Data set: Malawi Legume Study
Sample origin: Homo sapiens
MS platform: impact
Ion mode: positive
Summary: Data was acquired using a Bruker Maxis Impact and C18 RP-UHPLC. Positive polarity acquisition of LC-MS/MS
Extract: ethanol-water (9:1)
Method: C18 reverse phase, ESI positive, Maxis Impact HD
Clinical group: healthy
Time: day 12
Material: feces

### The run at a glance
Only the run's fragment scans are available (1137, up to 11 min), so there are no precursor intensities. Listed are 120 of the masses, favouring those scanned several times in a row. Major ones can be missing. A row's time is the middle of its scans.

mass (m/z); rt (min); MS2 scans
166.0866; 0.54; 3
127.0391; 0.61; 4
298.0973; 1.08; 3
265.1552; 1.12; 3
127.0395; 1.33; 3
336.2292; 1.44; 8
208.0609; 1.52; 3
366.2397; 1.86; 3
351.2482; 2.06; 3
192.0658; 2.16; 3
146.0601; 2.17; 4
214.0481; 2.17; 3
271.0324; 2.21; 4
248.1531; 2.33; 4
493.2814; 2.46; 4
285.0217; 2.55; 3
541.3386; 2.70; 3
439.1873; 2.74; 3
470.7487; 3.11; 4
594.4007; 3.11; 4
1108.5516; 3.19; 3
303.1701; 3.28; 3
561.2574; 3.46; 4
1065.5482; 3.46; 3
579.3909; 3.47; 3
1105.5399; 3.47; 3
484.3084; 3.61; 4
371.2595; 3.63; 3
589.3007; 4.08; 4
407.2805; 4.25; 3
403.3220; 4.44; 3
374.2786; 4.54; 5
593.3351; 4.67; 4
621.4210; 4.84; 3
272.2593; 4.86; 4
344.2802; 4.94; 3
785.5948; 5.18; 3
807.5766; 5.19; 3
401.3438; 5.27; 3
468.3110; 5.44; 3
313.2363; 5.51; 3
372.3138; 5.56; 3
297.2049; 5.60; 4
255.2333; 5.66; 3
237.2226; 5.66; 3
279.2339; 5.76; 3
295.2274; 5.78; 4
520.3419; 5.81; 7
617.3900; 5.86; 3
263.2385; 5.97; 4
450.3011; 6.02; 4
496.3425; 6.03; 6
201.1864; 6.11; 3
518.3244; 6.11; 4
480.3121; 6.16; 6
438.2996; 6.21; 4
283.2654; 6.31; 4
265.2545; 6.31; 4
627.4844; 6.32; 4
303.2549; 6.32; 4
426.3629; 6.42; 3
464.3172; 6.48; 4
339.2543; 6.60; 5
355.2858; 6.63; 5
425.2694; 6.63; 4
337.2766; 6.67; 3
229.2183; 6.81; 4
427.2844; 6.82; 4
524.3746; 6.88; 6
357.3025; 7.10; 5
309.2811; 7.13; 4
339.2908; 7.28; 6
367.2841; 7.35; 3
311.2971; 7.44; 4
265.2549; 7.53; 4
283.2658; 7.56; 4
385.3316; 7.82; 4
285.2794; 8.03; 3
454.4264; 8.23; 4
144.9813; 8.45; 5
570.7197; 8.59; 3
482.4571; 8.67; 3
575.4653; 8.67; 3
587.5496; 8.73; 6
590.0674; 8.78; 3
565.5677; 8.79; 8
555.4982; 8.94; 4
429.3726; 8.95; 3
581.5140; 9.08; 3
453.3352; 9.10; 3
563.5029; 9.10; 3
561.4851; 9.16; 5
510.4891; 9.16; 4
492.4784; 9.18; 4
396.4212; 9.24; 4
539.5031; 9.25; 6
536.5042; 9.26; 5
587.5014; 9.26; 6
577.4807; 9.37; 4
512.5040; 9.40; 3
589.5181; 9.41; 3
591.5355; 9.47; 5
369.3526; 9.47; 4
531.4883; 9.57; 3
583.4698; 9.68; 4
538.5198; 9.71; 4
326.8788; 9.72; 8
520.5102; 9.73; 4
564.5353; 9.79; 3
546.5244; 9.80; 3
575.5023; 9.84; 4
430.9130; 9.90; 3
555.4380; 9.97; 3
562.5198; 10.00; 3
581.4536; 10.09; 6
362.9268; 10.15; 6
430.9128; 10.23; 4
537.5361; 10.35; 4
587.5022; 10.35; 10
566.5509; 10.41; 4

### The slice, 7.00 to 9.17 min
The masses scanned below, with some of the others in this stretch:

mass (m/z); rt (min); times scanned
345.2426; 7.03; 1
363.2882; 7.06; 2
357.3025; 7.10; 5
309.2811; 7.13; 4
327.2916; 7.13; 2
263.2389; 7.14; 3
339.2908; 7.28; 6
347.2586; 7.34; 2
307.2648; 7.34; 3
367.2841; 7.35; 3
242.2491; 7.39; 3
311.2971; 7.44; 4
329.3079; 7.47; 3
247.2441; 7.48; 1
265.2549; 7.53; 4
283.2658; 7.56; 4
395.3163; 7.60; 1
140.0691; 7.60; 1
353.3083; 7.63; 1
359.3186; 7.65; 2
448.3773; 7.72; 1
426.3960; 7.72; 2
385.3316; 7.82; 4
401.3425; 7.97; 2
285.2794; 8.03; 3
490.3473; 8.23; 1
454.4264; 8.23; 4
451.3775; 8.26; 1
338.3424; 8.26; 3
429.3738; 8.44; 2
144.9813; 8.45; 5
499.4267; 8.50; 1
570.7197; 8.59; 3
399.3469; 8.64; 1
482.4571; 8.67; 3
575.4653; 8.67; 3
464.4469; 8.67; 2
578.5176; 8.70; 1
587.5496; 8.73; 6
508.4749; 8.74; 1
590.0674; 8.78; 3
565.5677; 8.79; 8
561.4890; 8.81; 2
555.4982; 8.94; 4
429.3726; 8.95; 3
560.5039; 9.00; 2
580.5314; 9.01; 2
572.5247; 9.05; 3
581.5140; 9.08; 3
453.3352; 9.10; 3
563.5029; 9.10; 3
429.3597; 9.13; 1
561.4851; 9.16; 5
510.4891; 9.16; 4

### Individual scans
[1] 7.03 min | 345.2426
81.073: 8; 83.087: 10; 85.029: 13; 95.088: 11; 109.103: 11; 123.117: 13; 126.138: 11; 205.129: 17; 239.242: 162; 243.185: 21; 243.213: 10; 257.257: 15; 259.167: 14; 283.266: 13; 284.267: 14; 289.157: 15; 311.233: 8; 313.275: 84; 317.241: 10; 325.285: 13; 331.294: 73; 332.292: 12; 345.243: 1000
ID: The ion is C20H34NaO3+. This ion alone may not settle the call.

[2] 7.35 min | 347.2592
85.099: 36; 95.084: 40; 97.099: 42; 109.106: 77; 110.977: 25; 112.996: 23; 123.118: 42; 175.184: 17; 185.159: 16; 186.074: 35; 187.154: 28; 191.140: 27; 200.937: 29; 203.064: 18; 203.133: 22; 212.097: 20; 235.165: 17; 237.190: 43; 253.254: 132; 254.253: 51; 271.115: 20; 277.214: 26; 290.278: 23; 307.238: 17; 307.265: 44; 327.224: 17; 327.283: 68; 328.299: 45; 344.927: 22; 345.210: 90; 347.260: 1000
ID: Ion formula probably C22H35O3+. This scan alone may not settle the call.

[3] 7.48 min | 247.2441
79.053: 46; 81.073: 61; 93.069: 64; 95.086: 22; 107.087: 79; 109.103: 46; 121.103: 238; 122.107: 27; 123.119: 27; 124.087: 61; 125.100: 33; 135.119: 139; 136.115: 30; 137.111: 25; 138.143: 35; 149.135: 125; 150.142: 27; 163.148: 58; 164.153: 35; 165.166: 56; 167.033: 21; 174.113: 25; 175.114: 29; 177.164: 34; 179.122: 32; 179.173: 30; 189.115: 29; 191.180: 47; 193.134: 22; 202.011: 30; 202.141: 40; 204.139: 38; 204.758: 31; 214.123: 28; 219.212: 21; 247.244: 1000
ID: Neutral losses: C4H8 to 191.180. The ion is C18H31+. This scan alone may not settle the call.

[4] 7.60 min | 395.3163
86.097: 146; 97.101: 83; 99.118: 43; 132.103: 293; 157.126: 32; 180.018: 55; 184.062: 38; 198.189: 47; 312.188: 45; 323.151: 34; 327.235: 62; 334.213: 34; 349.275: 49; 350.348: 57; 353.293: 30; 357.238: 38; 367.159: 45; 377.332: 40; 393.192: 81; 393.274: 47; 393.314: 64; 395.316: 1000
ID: Neutral losses: C2H6O to 349.275. Small ions: 99.118 C7H15+, 97.101 C7H13+, 86.097 C5H12N+.

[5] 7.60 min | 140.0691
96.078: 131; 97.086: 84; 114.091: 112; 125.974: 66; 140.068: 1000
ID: Ion formula probably C5H11NNaO2+. This scan alone may not settle the call.

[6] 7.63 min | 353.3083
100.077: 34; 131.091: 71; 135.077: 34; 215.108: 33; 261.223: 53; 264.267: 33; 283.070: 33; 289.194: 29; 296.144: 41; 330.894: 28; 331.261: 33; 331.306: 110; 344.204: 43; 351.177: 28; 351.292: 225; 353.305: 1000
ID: Ion formula probably C22H41O3+. This scan alone may not settle the call.

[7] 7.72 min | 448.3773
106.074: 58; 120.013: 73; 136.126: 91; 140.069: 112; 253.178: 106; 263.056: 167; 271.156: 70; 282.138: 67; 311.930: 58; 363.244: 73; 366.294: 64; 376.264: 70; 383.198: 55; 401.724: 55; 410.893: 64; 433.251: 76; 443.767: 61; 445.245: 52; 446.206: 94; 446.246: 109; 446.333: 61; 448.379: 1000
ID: Ion formula probably C28H50NO3+. This scan alone may not settle the call.

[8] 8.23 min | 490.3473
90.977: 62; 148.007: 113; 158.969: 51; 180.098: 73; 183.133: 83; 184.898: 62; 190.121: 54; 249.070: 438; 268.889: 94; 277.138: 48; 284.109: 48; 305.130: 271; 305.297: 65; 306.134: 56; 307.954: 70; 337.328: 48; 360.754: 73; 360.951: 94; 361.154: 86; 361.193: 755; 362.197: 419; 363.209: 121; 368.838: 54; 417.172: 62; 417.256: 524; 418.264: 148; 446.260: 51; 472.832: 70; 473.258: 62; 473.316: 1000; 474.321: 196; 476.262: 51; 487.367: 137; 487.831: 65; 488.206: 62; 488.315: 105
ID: The ion is C29H49NO3P+. This ion alone may not settle the call. Confidence 0.94.

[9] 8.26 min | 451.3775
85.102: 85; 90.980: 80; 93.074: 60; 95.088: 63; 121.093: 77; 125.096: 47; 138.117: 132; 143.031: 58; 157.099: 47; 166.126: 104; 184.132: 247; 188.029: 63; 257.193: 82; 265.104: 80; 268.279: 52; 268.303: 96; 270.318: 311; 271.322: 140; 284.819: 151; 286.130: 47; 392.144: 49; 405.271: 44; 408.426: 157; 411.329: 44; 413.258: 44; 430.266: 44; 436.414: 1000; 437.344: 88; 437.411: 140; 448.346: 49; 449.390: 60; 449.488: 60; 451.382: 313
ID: Ion formula probably C26H52NaO4+. This ion alone may not settle the call. Much of the strong signal is not assigned to this ion.

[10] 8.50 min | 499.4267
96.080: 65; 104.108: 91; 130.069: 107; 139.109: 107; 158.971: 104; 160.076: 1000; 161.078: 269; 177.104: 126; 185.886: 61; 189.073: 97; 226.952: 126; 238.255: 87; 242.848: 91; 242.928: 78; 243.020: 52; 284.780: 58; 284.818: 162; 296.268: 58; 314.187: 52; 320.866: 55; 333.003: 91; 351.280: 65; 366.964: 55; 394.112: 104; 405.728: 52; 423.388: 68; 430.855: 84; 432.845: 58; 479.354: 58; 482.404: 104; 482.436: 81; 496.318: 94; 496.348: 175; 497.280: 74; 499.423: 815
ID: Tentative formulas, best first: C32H55N2O2+ 0.55. Top candidate: [M+H]+ of C32H54N2O2. Assuming C32H55N2O2+: fragments: 482.404 C32H52NO2+, 177.104 C10H13N2O+, 160.076 C10H10NO+.

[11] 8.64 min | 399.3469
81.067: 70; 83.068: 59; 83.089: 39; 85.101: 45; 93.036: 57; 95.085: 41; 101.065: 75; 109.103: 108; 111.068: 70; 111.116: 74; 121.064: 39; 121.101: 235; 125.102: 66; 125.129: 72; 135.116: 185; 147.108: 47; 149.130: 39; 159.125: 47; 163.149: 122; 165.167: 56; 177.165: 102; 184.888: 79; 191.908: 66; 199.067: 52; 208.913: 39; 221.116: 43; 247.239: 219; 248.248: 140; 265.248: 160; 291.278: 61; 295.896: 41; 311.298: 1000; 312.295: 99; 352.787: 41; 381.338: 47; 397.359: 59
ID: Peaks explained: 311.298 C20H39O2+, 163.149 C12H19+, 121.101 C9H13+. Ion formula probably C24H47O4+. Confidence 0.56.

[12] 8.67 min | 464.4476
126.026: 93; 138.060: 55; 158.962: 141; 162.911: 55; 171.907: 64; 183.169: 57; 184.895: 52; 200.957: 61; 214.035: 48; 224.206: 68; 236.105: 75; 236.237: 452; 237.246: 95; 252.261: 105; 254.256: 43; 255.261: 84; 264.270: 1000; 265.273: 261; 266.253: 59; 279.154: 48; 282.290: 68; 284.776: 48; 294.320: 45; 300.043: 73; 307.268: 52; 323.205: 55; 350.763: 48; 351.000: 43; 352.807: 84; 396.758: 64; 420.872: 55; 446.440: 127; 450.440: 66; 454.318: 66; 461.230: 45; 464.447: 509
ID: Assigned product ions: 446.440 C30H56NO+, 264.270 C18H34N+, 236.237 C16H30N+. Ion formula probably C30H58NO2+. Confidence 0.80.

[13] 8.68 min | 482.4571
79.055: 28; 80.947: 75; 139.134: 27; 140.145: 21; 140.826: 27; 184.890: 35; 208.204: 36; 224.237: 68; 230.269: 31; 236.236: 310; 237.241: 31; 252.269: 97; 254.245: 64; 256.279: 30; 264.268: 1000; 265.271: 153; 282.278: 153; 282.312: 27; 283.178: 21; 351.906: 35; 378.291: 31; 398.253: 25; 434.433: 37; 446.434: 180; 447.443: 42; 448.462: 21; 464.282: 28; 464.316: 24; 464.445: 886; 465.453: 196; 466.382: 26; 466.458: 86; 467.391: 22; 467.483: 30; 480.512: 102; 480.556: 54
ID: Assigned ions: 252.269 C17H34N+, 224.237 C15H30N+. Cer 18:1;O2/12:0, C30H59NO3, [M+H]+; ceramide by its class-specific fragments.

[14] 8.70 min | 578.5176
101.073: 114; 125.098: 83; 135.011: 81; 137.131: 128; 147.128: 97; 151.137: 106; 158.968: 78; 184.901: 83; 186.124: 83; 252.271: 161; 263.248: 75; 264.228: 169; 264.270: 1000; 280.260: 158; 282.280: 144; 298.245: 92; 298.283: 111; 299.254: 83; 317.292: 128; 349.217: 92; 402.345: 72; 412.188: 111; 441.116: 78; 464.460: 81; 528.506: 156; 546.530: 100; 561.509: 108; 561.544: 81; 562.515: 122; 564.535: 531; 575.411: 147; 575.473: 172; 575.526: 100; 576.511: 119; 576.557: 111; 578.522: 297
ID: Assigned product ions: 528.506 C32H66NO4+, 282.280 C18H36NO+, 264.270 C18H34N+, 252.271 C17H34N+. Ion formula probably C36H68NO4+.

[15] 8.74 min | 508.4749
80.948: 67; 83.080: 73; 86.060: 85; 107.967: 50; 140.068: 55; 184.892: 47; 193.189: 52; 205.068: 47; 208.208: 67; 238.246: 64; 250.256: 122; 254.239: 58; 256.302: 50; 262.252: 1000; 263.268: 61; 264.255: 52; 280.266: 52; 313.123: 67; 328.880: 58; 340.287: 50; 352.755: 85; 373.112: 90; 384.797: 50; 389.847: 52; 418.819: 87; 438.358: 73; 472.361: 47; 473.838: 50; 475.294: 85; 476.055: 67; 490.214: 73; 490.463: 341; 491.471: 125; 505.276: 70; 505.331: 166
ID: Neutral losses: H2O to 490.463. Peaks explained: 490.463 C32H60NO2+, 250.256 C17H32N+, 86.060 C4H8NO+. The ion is C32H62NO3+.

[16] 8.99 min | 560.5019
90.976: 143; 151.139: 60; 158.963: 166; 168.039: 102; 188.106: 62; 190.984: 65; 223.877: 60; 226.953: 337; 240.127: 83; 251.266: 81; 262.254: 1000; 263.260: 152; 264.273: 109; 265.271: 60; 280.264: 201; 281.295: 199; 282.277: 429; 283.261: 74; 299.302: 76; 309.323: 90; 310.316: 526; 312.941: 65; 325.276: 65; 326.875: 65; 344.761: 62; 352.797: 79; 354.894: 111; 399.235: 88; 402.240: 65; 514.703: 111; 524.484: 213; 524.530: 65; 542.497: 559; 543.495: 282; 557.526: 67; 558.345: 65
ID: Ion formula probably C34H67NNaO3+. This ion alone may not settle the call.

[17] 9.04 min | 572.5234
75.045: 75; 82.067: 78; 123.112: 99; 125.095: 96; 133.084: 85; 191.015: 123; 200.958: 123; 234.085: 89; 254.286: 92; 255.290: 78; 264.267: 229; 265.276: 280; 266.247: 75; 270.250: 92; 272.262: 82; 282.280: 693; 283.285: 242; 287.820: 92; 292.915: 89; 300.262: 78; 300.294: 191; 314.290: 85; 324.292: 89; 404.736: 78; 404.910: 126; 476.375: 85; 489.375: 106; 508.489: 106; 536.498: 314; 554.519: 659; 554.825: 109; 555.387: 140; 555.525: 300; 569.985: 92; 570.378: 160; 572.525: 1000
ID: The ion is C34H70NO5+. This scan alone may not settle the call.

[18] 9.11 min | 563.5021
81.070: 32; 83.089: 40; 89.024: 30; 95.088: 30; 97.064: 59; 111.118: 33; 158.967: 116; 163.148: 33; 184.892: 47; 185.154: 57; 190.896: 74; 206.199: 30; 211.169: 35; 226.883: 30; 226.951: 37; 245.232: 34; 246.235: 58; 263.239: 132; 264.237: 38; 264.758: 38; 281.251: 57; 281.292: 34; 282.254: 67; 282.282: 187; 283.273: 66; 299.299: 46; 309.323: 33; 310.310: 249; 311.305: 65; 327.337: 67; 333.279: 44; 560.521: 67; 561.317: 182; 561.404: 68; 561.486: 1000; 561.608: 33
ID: Ion formula probably C36H67O4+. This scan alone may not settle the call.

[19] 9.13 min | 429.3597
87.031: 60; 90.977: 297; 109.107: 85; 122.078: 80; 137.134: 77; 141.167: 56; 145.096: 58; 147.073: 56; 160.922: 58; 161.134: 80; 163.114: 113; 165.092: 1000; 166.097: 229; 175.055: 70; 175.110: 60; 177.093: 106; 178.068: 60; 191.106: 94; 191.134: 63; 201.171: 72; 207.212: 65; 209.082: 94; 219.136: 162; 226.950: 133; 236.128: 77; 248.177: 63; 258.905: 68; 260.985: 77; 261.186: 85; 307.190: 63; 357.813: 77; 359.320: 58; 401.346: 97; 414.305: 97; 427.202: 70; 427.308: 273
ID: Small ions: 161.134 C12H17+, 137.134 C10H17+. Tentative formulas, best first: C25H49O5+ 0.20.

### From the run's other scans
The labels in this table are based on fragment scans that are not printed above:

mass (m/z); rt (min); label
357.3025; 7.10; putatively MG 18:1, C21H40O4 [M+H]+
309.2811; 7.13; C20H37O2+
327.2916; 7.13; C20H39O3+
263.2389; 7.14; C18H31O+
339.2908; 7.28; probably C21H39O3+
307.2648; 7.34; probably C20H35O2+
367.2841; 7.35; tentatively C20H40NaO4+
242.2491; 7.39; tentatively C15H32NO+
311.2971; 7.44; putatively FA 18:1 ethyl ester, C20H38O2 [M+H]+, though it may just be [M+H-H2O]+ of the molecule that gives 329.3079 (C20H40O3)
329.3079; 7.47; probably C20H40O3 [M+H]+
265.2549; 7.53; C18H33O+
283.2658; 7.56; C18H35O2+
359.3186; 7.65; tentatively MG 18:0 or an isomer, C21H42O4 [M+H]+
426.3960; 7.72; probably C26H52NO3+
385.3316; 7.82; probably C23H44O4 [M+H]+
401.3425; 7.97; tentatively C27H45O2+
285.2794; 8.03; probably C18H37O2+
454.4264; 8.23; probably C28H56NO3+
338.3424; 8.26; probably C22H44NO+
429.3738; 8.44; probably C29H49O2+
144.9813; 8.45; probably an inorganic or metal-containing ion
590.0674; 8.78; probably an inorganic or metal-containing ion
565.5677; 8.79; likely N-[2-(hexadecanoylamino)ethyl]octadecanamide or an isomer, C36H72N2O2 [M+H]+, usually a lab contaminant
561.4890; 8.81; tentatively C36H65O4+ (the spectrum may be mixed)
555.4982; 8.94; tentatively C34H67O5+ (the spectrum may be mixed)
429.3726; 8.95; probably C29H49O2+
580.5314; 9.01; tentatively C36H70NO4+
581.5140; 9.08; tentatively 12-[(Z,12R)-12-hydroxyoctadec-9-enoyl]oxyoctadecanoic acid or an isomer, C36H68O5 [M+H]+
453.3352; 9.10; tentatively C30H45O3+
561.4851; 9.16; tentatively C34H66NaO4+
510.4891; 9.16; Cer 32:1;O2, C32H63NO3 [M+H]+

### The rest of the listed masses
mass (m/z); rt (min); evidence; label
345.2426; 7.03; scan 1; probably C20H34NaO3+
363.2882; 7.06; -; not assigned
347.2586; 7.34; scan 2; tentatively C22H35O3+
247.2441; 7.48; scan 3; probably C18H31+
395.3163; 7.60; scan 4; not assigned
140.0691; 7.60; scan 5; tentatively C5H11NNaO2+
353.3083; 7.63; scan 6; tentatively C22H41O3+
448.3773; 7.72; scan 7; tentatively C28H50NO3+
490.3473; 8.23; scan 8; probably C29H49NO3P+
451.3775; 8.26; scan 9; tentatively C26H52NaO4+ (the spectrum may be mixed)
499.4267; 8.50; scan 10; not assigned
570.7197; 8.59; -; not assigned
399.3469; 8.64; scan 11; tentatively C24H47O4+
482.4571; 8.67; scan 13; Cer 18:1;O2/12:0, C30H59NO3 [M+H]+
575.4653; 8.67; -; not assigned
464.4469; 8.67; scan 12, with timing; probably [M+H-H2O]+ of the molecule that gives 482.4571 (Cer 18:1;O2/12:0)
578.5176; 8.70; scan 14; tentatively C36H68NO4+
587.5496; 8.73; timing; probably [M+Na]+ of the molecule that gives 565.5677 (likely N-[2-(hexadecanoylamino)ethyl]octadecanamide or an isomer), usually a lab contaminant
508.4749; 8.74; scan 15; probably C32H62NO3+
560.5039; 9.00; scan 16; tentatively C34H67NNaO3+
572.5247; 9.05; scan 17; probably C34H70NO5+
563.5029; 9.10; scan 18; tentatively C36H67O4+
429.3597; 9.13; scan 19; not assigned

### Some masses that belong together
- At 8.67 min, 2 masses probably come from one molecule, Cer 18:1;O2/12:0 (C30H59NO3): 482.4571 [M+H]+ and 464.4469 [M+H-H2O]+.
- At 8.79 min, 2 masses probably come from one molecule, likely N-[2-(hexadecanoylamino)ethyl]octadecanamide or an isomer (C36H72N2O2), usually a lab contaminant: 565.5677 [M+H]+ and 587.5496 [M+Na]+.